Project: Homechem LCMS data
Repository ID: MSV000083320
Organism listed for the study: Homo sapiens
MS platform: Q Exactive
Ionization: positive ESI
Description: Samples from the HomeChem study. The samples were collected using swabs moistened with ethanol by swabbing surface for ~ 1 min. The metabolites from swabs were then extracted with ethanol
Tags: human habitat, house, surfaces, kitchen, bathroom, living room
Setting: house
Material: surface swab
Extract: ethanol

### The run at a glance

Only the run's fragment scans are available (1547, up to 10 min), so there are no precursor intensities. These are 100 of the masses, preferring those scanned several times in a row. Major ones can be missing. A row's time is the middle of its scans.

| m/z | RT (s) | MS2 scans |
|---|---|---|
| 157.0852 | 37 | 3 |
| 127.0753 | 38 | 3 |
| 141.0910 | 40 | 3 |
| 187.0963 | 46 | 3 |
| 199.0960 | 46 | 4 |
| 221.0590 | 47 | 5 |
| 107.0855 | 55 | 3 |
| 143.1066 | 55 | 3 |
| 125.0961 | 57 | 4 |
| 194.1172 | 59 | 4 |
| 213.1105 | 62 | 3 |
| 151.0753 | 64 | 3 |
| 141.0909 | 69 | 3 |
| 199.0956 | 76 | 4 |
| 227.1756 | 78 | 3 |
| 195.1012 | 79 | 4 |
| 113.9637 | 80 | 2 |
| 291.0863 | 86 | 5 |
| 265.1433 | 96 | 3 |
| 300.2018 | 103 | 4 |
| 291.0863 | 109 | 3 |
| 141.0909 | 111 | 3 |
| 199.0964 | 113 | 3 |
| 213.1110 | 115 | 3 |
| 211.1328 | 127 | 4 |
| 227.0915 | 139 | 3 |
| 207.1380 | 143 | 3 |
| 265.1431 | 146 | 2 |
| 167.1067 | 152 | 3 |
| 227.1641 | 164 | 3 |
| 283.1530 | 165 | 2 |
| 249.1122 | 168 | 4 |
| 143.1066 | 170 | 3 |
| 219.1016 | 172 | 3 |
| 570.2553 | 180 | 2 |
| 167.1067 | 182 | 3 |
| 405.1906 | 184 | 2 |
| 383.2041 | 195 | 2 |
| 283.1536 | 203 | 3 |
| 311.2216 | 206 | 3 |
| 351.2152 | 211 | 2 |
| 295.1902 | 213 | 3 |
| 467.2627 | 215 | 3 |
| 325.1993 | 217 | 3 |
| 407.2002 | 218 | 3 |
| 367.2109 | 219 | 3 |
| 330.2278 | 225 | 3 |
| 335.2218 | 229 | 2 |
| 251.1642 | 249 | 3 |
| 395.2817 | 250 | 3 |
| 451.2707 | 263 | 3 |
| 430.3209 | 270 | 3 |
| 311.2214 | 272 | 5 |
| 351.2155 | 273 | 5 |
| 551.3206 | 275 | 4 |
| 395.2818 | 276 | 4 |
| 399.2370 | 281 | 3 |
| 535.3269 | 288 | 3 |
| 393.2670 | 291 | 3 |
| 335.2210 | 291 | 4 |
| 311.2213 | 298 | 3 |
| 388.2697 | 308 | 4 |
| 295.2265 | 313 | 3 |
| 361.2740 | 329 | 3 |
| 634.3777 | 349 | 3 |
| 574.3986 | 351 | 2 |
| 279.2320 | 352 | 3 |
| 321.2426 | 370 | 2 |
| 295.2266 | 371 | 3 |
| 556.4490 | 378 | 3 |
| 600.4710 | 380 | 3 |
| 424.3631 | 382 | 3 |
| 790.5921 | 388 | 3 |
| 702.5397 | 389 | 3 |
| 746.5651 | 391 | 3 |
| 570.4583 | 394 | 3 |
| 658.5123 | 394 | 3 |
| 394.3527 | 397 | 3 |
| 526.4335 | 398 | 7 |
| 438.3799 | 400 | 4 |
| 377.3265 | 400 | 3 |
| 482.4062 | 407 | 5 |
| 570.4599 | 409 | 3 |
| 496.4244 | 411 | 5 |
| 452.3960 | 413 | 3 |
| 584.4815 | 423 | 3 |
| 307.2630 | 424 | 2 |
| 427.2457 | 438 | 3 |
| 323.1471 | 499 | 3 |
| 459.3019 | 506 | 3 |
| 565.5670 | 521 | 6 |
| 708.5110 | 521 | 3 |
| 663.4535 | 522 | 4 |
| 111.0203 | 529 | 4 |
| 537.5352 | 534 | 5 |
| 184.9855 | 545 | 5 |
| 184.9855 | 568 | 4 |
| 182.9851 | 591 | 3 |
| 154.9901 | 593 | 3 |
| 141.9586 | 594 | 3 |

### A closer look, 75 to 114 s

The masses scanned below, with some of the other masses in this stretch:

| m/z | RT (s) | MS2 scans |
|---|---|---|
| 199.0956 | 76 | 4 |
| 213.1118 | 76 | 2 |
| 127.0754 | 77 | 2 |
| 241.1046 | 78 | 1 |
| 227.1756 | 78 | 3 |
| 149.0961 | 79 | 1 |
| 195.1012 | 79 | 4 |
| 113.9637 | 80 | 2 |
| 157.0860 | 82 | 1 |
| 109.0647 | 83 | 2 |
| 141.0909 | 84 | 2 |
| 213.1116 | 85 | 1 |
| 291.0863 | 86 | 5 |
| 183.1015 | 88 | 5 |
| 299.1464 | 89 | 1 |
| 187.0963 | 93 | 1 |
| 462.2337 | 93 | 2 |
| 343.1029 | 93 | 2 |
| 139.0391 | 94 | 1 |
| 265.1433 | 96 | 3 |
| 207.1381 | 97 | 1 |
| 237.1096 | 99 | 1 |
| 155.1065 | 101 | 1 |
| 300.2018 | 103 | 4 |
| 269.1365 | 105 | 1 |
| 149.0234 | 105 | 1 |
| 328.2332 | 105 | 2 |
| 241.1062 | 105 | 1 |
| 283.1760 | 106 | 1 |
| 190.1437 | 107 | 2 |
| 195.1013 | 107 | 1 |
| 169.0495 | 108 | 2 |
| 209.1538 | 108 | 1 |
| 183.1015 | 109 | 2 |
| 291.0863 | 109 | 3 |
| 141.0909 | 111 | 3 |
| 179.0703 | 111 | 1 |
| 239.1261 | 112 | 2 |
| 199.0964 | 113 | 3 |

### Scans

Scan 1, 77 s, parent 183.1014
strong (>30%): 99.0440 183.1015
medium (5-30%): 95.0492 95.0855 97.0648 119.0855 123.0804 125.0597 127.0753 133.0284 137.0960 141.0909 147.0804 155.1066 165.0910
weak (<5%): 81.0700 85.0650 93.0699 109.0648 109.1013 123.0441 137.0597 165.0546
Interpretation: The ion is C10H15O3+. Confidence 1.00.
Peak formulas, by exact mass:
  183.1015 = precursor
  165.0910 = C10H13O2+ loss of H2O
  155.1066 = C9H15O2+ loss of CO
  147.0804 = C10H11O+ loss of 2 H2O
  141.0909 = C8H13O2+ loss of C2H2O
  137.0960 = C9H13O+ loss of CH2O2
  137.0597 = C8H9O2+ loss of C2H6O
  127.0753 = C7H11O2+ loss of C3H4O
  125.0597 = C7H9O2+ loss of C3H6O
  123.0441 = C7H7O2+ loss of C3H8O
  119.0855 = C9H11+ loss of CH2O2 + H2O
  109.1013 = C8H13+ loss of C2H2O3
  109.0648 = C7H9O+ loss of C3H6O2
  99.0440 = C5H7O2+ loss of C5H8O
  97.0648 = C6H9O+ loss of C4H6O2
  95.0855 = C7H11+ loss of C3H4O3
  95.0492 = C6H7O+ loss of C4H8O2
  93.0699 = C7H9+ loss of C3H6O3
  81.0700 = C6H9+

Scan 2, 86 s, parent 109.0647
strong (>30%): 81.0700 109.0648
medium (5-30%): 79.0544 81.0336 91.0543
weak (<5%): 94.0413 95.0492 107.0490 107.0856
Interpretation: The ion is C7H9O+. Confidence 1.00.
Peak formulas, by exact mass:
  109.0648 = precursor
  91.0543 = C7H7+ loss of H2O
  81.0700 = C6H9+ loss of CO
  81.0336 = C5H5O+ loss of C2H4
  79.0544 = C6H7+ loss of CH2O

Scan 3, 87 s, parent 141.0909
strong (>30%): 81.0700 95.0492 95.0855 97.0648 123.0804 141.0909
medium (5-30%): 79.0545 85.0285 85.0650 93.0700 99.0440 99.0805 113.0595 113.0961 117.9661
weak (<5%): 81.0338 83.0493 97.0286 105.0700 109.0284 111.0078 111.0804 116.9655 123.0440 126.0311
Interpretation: The ion is C8H13O2+. Confidence 1.00.
Peak formulas, by exact mass:
  141.0909 = precursor
  113.0961 = C7H13O+ loss of CO
  113.0595 = C6H9O2+ loss of C2H4
  105.0700 = C8H9+ loss of 2 H2O
  99.0805 = C6H11O+ loss of C2H2O
  99.0440 = C5H7O2+ loss of C3H6
  97.0648 = C6H9O+ loss of C2H4O
  95.0855 = C7H11+ loss of CH2O2
  95.0492 = C6H7O+ loss of C2H6O
  93.0700 = C7H9+ loss of CH4O2
  85.0650 = C5H9O+ loss of C3H4O
  85.0285 = C4H5O2+ loss of C4H8
  83.0493 = C5H7O+ loss of C3H6O
  81.0700 = C6H9+ loss of C2H4O2
  81.0338 = C5H5O+ loss of C3H8O
  79.0545 = C6H7+ loss of C2H6O2

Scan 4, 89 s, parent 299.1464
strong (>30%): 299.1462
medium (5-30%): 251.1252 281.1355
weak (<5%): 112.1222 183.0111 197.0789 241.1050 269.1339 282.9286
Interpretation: Ion C13H24NaO6+, likely [M+Na]+ of C13H24O6; structure open. Confidence 0.94.
Peak formulas, by exact mass:
  299.1462 = precursor
  281.1355 = C13H22NaO5+ loss of H2O
  251.1252 = C12H20NaO4+ loss of CH4O2
  241.1050 = C10H18NaO5+ loss of C3H6O
  197.0789 = C8H14NaO4+

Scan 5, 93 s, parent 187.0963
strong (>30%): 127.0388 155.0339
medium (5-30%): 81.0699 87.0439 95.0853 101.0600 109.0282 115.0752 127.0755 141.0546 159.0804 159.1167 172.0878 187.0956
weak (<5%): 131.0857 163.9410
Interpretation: Tentative composition C9H15O4+.

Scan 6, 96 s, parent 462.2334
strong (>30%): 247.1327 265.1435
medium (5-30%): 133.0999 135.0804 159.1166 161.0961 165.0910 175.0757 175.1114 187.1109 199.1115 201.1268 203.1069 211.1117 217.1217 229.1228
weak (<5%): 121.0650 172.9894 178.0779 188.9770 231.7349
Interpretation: Ion C21H36NO10+, likely [M+NH4]+ of C21H32O10; structure open. Confidence 0.95. Likely class: Prenol lipids.
Peak formulas, by exact mass:
  265.1435 = C15H21O4+
  247.1327 = C15H19O3+
  229.1228 = C15H17O2+
  217.1217 = C14H17O2+
  211.1117 = C15H15O+
  203.1069 = C13H15O2+
  201.1268 = C14H17O+
  199.1115 = C14H15O+
  187.1109 = C13H15O+
  175.1114 = C12H15O+
  175.0757 = C11H11O2+
  165.0910 = C10H13O2+
  161.0961 = C11H13O+
  159.1166 = C12H15+
  121.0650 = C8H9O+
Chance of each structure for C21H32O10 [M+NH4]+:
  dihydrophaseic acid 4-O-glucoside, CC(C=CC1(O)C2(C)COC1(C)CC(OC1OC(CO)C(O)C(O)C1O)C2)=CC(=O)O, p=26%
  CC1C2(OC3OC(CO)C(O)C(O)C3O)CC34CC(=O)OC3(CC(O)C4C)C1(C)CO2, p=5%
  none of these, p=69%

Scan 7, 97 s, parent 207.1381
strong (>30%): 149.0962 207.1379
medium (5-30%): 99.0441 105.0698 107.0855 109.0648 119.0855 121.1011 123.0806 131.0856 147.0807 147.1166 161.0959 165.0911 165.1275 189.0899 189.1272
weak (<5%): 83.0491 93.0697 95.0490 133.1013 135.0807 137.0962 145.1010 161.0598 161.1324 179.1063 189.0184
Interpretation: The ion is C13H19O2+. Confidence 1.00.
Peak formulas, by exact mass:
  207.1379 = precursor
  189.1272 = C13H17O+ loss of H2O
  179.1063 = C11H15O2+ loss of C2H4
  165.1275 = C11H17O+ loss of C2H2O
  165.0911 = C10H13O2+ loss of C3H6
  161.1324 = C12H17+ loss of CH2O2
  161.0959 = C11H13O+ loss of C2H6O
  149.0962 = C10H13O+ loss of C3H6O
  147.1166 = C11H15+ loss of C2H4O2
  147.0807 = C10H11O+ loss of C3H8O
  145.1010 = C11H13+ loss of C2H6O2
  137.0962 = C9H13O+ loss of C4H6O
  133.1013 = C10H13+ loss of C3H6O2
  131.0856 = C10H11+ loss of C3H8O2
  119.0855 = C9H11+ loss of C4H8O2
  109.0648 = C7H9O+ loss of C6H10O
  107.0855 = C8H11+
  105.0698 = C8H9+
  99.0441 = C5H7O2+
  95.0490 = C6H7O+
  93.0697 = C7H9+
  83.0491 = C5H7O+

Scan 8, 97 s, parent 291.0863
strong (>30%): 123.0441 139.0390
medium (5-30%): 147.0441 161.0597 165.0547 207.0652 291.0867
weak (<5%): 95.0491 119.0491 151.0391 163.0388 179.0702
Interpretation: [M+H]+ of epicatechin (C15H14O6); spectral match. Oc1cc(O)c2c(c1)OC(c1ccc(O)c(O)c1)C(O)C2 Could also be 3`,4,4`,5,7-Pentahydroxyflavan (Oc1cc(O)c2c(c1)OC(c1ccc(O)c(O)c1)CC2O). Class: Flavonoids.
Peak formulas, by exact mass:
  291.0867 = precursor
  207.0652 = C11H11O4+ loss of C4H4O2
  179.0702 = C10H11O3+
  165.0547 = C9H9O3+
  163.0388 = C9H7O3+
  161.0597 = C10H9O2+
  151.0391 = C8H7O3+
  147.0441 = C9H7O2+
  139.0390 = C7H7O3+
  123.0441 = C7H7O2+
  119.0491 = C8H7O+
  95.0491 = C6H7O+

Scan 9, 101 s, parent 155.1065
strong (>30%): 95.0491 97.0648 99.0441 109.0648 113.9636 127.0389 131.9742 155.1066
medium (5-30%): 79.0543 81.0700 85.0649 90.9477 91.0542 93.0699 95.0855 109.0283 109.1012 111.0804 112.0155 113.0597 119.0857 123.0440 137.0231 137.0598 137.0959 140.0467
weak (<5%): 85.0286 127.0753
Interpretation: The ion is C9H15O2+. Confidence 1.00.
Peak formulas, by exact mass:
  155.1066 = precursor
  137.0959 = C9H13O+ loss of H2O
  127.0753 = C7H11O2+ loss of C2H4
  119.0857 = C9H11+ loss of 2 H2O
  113.0597 = C6H9O2+ loss of C3H6
  111.0804 = C7H11O+ loss of C2H4O
  109.1012 = C8H13+ loss of CH2O2
  109.0648 = C7H9O+ loss of C2H6O
  99.0441 = C5H7O2+ loss of C4H8
  97.0648 = C6H9O+ loss of C3H6O
  95.0855 = C7H11+ loss of C2H4O2
  95.0491 = C6H7O+ loss of C3H8O
  93.0699 = C7H9+ loss of C2H6O2
  91.0542 = C7H7+
  85.0649 = C5H9O+ loss of C4H6O
  85.0286 = C4H5O2+ loss of C5H10
  81.0700 = C6H9+ loss of C3H6O2
  79.0543 = C6H7+ loss of C3H8O2

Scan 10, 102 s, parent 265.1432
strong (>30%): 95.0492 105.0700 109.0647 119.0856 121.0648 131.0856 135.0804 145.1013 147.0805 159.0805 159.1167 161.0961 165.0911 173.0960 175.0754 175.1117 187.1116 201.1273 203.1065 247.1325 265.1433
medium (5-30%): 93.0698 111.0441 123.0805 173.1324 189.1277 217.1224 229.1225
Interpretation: The ion is C15H21O4+. Confidence 1.00.
Peak formulas, by exact mass:
  265.1433 = precursor
  247.1325 = C15H19O3+ loss of H2O
  229.1225 = C15H17O2+ loss of 2 H2O
  217.1224 = C14H17O2+ loss of CH4O2
  203.1065 = C13H15O2+ loss of C2H6O2
  201.1273 = C14H17O+ loss of CH2O2 + H2O
  189.1277 = C13H17O+ loss of C2H4O3
  187.1116 = C13H15O+ loss of C2H6O3
  175.1117 = C12H15O+ loss of C3H6O3
  175.0754 = C11H11O2+ loss of C4H10O2
  173.1324 = C13H17+ loss of C2H4O4
  173.0960 = C12H13O+ loss of C3H8O3
  165.0911 = C10H13O2+
  161.0961 = C11H13O+
  159.1167 = C12H15+
  159.0805 = C11H11O+
  147.0805 = C10H11O+
  145.1013 = C11H13+
  131.0856 = C10H11+
  121.0648 = C8H9O+
  119.0856 = C9H11+
  111.0441 = C6H7O2+
  109.0647 = C7H9O+
  105.0700 = C8H9+
  95.0492 = C6H7O+
  93.0698 = C7H9+

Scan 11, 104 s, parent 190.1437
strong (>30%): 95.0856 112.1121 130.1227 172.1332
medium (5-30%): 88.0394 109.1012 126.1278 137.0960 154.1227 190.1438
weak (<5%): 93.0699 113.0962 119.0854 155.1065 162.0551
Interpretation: Ion C9H20NO3+, likely [M+H]+ of C9H19NO3; structure open. Confidence 0.99. Likely class: Carboxylic acids and derivatives.
Peak formulas, by exact mass:
  190.1438 = precursor
  172.1332 = C9H18NO2+ loss of H2O
  155.1065 = C9H15O2+ loss of H2O + NH3
  154.1227 = C9H16NO+ loss of 2 H2O
  137.0960 = C9H13O+ loss of 2 H2O + NH3
  130.1227 = C7H16NO+ loss of C2H4O2
  126.1278 = C8H16N+ loss of CH2O2 + H2O
  112.1121 = C7H14N+ loss of C2H6O3
  109.1012 = C8H13+
  95.0856 = C7H11+
  88.0394 = C3H6NO2+
Chance of each structure for C9H19NO3 [M+H]+:
  CCCCCC(O)C(N)CC(=O)O (in silico), p=19%
  CCCCC(O)CC(N)CC(=O)O (in silico), p=3%
  none of these, p=78%

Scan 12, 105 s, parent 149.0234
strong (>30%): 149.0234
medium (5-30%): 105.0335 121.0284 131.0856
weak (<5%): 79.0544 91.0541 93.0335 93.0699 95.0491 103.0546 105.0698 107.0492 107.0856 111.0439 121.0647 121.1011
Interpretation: The ion is C8H5O3+. Confidence 1.00.
Peak formulas, by exact mass:
  149.0234 = precursor
  121.0284 = C7H5O2+ loss of CO
  105.0335 = C7H5O+ loss of CO2
  93.0335 = C6H5O+ loss of C2O2

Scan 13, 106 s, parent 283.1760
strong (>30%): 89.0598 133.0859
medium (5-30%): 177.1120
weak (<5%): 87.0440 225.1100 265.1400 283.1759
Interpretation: Neutral formula C12H26O7 ([M+H]+); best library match Hexaethylene glycol, SMILES OCCOCCOCCOCCOCCOCCO. (Organic oxygen compounds / Organooxygen compounds).
Peak formulas, by exact mass:
  283.1759 = precursor
  177.1120 = C8H17O4+ (piece *CCOCCOCCOCCO)
  133.0859 = C6H13O3+ (piece *CCOCCOCCO)
  89.0598 = C4H9O2+ (piece *CCOCCO)
  87.0440 = C4H7O2+

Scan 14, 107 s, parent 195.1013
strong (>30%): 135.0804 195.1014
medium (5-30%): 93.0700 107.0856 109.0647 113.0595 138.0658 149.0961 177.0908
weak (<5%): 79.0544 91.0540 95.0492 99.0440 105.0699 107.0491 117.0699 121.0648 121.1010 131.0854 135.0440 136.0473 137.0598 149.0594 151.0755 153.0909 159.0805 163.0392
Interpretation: The ion is C11H15O3+. Confidence 1.00.
Peak formulas, by exact mass:
  195.1014 = precursor
  177.0908 = C11H13O2+ loss of H2O
  153.0909 = C9H13O2+ loss of C2H2O
  149.0961 = C10H13O+ loss of CH2O2
  113.0595 = C6H9O2+ loss of C5H6O
  109.0647 = C7H9O+ loss of C4H6O2
  107.0856 = C8H11+ loss of C3H4O3
  93.0700 = C7H9+

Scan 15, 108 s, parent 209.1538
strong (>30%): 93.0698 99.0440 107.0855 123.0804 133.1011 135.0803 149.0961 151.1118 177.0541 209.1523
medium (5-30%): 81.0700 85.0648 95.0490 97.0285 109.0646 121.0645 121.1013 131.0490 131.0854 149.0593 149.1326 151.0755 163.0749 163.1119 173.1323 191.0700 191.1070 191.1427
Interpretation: The ion is C13H21O2+. Confidence 1.00.
Peak formulas, by exact mass:
  209.1523 = precursor
  191.1427 = C13H19O+ loss of H2O
  173.1323 = C13H17+ loss of 2 H2O
  163.1119 = C11H15O+ loss of C2H6O
  151.1118 = C10H15O+ loss of C3H6O
  151.0755 = C9H11O2+ loss of C4H10
  149.1326 = C11H17+ loss of C2H4O2
  149.0961 = C10H13O+ loss of C3H8O
  133.1011 = C10H13+ loss of C3H8O2
  131.0854 = C10H11+
  121.0645 = C8H9O+ loss of C5H12O
  109.0646 = C7H9O+
  107.0855 = C8H11+
  99.0440 = C5H7O2+
  97.0285 = C5H5O2+
  95.0490 = C6H7O+
  93.0698 = C7H9+
  85.0648 = C5H9O+
  81.0700 = C6H9+

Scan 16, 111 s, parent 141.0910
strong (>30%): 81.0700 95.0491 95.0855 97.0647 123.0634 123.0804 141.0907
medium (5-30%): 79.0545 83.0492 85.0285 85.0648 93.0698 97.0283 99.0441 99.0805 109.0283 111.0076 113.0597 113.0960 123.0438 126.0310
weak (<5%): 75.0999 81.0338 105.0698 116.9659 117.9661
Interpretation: The ion is C8H13O2+. Confidence 1.00.
Peak formulas, by exact mass:
  141.0907 = precursor
  113.0960 = C7H13O+ loss of CO
  113.0597 = C6H9O2+ loss of C2H4
  105.0698 = C8H9+ loss of 2 H2O
  99.0805 = C6H11O+ loss of C2H2O
  99.0441 = C5H7O2+ loss of C3H6
  97.0647 = C6H9O+ loss of C2H4O
  97.0283 = C5H5O2+ loss of C3H8
  95.0855 = C7H11+ loss of CH2O2
  95.0491 = C6H7O+ loss of C2H6O
  93.0698 = C7H9+ loss of CH4O2
  85.0648 = C5H9O+ loss of C3H4O
  85.0285 = C4H5O2+ loss of C4H8
  83.0492 = C5H7O+ loss of C3H6O
  81.0700 = C6H9+ loss of C2H4O2
  79.0545 = C6H7+ loss of C2H6O2

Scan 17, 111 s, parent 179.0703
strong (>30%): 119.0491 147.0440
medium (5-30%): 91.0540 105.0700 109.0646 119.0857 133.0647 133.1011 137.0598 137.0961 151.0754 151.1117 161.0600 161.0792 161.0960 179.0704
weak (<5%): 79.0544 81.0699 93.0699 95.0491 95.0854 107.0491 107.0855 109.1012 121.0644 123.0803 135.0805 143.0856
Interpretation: The ion is C10H11O3+. Confidence 1.00.
Peak formulas, by exact mass:
  179.0704 = precursor
  161.0600 = C10H9O2+ loss of H2O
  151.0754 = C9H11O2+ loss of CO
  147.0440 = C9H7O2+ loss of CH4O
  137.0598 = C8H9O2+ loss of C2H2O
  133.0647 = C9H9O+ loss of CH2O2
  121.0644 = C8H9O+ loss of C2H2O2
  119.0491 = C8H7O+ loss of C2H4O2
  109.0646 = C7H9O+ loss of C3H2O2
  107.0491 = C7H7O+ loss of C3H4O2
  105.0700 = C8H9+ loss of C2H2O3
  93.0699 = C7H9+ loss of C3H2O3
  91.0540 = C7H7+ loss of C3H4O3

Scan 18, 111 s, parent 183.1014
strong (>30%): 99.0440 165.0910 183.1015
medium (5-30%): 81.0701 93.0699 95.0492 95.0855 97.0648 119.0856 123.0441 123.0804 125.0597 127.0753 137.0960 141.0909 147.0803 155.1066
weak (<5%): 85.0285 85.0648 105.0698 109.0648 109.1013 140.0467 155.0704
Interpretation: The ion is C10H15O3+. Confidence 1.00.
Peak formulas, by exact mass:
  183.1015 = precursor
  165.0910 = C10H13O2+ loss of H2O
  155.1066 = C9H15O2+ loss of CO
  147.0803 = C10H11O+ loss of 2 H2O
  141.0909 = C8H13O2+ loss of C2H2O
  137.0960 = C9H13O+ loss of CH2O2
  127.0753 = C7H11O2+ loss of C3H4O
  125.0597 = C7H9O2+ loss of C3H6O
  123.0441 = C7H7O2+ loss of C3H8O
  119.0856 = C9H11+ loss of CH2O2 + H2O
  109.0648 = C7H9O+ loss of C3H6O2
  99.0440 = C5H7O2+ loss of C5H8O
  97.0648 = C6H9O+ loss of C4H6O2
  95.0855 = C7H11+ loss of C3H4O3
  95.0492 = C6H7O+ loss of C4H8O2
  93.0699 = C7H9+ loss of C3H6O3
  81.0701 = C6H9+

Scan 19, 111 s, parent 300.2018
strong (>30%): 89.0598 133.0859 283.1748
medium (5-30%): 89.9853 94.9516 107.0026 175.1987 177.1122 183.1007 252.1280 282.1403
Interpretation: Appears at about the same time as scan 13, and the two masses fit one molecule, C12H26O7, as [M+H]+ there and [M+NH4]+ here. Best structure, with high confidence: Hexaethylene glycol, OCCOCCOCCOCCOCCOCCO (C12H26O7, [M+NH4]+). Confidence 0.91. Likely class: Organooxygen compounds.
Peak formulas, by exact mass:
  283.1748 = C12H27O7+ loss of NH3
  183.1007 = C10H15O3+
  133.0859 = C6H13O3+ (piece *CCOCCOCCO)
  89.0598 = C4H9O2+ (piece *CCOCCO)
Chance of each structure for C12H26O7 [M+NH4]+:
  Hexaethylene glycol, OCCOCCOCCOCCOCCOCCO, p=91%
  none of these, p=9%

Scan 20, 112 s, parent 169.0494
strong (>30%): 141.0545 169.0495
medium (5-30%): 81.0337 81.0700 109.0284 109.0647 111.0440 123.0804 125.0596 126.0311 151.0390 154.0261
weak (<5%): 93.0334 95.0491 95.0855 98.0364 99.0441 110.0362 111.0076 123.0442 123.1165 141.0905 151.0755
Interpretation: The ion is C8H9O4+. Confidence 1.00.
Peak formulas, by exact mass:
  169.0495 = precursor
  151.0390 = C8H7O3+ loss of H2O
  141.0545 = C7H9O3+ loss of CO
  126.0311 = C6H6O3+•
  125.0596 = C7H9O2+ loss of CO2
  111.0440 = C6H7O2+ loss of C2H2O2
  111.0076 = C5H3O3+ loss of C3H6O
  109.0284 = C6H5O2+ loss of C2H4O2
  93.0334 = C6H5O+ loss of C2H4O3
  81.0700 = C6H9+ loss of C2O4
  81.0337 = C5H5O+ loss of C3H4O3

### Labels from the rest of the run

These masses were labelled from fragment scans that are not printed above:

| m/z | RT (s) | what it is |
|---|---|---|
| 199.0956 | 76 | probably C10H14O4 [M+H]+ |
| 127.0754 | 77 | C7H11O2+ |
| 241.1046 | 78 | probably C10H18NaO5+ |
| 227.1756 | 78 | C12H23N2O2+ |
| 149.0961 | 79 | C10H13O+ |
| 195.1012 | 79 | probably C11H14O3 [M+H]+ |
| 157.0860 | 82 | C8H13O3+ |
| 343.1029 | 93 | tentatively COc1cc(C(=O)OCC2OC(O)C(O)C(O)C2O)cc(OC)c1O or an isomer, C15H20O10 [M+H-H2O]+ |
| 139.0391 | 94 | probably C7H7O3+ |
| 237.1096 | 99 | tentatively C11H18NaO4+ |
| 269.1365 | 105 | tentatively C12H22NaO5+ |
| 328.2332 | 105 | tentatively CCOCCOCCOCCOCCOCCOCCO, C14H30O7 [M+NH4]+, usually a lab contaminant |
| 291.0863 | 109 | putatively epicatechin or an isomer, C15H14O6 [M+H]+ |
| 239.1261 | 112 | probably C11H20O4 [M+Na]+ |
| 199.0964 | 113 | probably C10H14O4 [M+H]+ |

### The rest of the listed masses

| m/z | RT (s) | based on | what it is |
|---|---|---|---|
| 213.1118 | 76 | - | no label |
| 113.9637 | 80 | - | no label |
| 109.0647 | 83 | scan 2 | C7H9O+ |
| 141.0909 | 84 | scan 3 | C8H13O2+ |
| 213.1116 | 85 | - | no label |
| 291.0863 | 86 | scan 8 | putatively epicatechin or an isomer, C15H14O6 [M+H]+ |
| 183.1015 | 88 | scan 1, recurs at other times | C10H15O3+ (perhaps background, or a peak's tail) |
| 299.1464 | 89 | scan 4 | probably C13H24O6 [M+Na]+ |
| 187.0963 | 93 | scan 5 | tentatively C9H15O4+ |
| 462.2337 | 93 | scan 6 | probably C21H32O10 [M+NH4]+ |
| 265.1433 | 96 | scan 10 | C15H21O4+ |
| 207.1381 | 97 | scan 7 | C13H19O2+ |
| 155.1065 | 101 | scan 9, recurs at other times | C9H15O2+ (perhaps background, or a peak's tail) |
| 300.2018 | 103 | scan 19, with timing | probably [M+NH4]+ of the molecule that gives 283.1760 (putatively Hexaethylene glycol), usually a lab contaminant |
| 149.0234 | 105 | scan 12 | C8H5O3+ |
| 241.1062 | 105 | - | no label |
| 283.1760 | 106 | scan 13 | putatively Hexaethylene glycol, C12H26O7 [M+H]+, usually a lab contaminant |
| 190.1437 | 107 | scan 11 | probably C9H19NO3 [M+H]+ |
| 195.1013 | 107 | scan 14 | C11H15O3+ |
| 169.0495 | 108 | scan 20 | C8H9O4+ |
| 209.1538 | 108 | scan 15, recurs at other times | C13H21O2+ (perhaps background, or a peak's tail) |
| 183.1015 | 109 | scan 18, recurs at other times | C10H15O3+ (perhaps background, or a peak's tail) |
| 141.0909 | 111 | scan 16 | C8H13O2+ |
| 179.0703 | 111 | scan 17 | C10H11O3+ |

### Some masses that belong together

- At 106 s, 2 masses probably come from one molecule, putatively Hexaethylene glycol (C12H26O7), usually a lab contaminant: 283.1760 [M+H]+ and 300.2018 [M+NH4]+.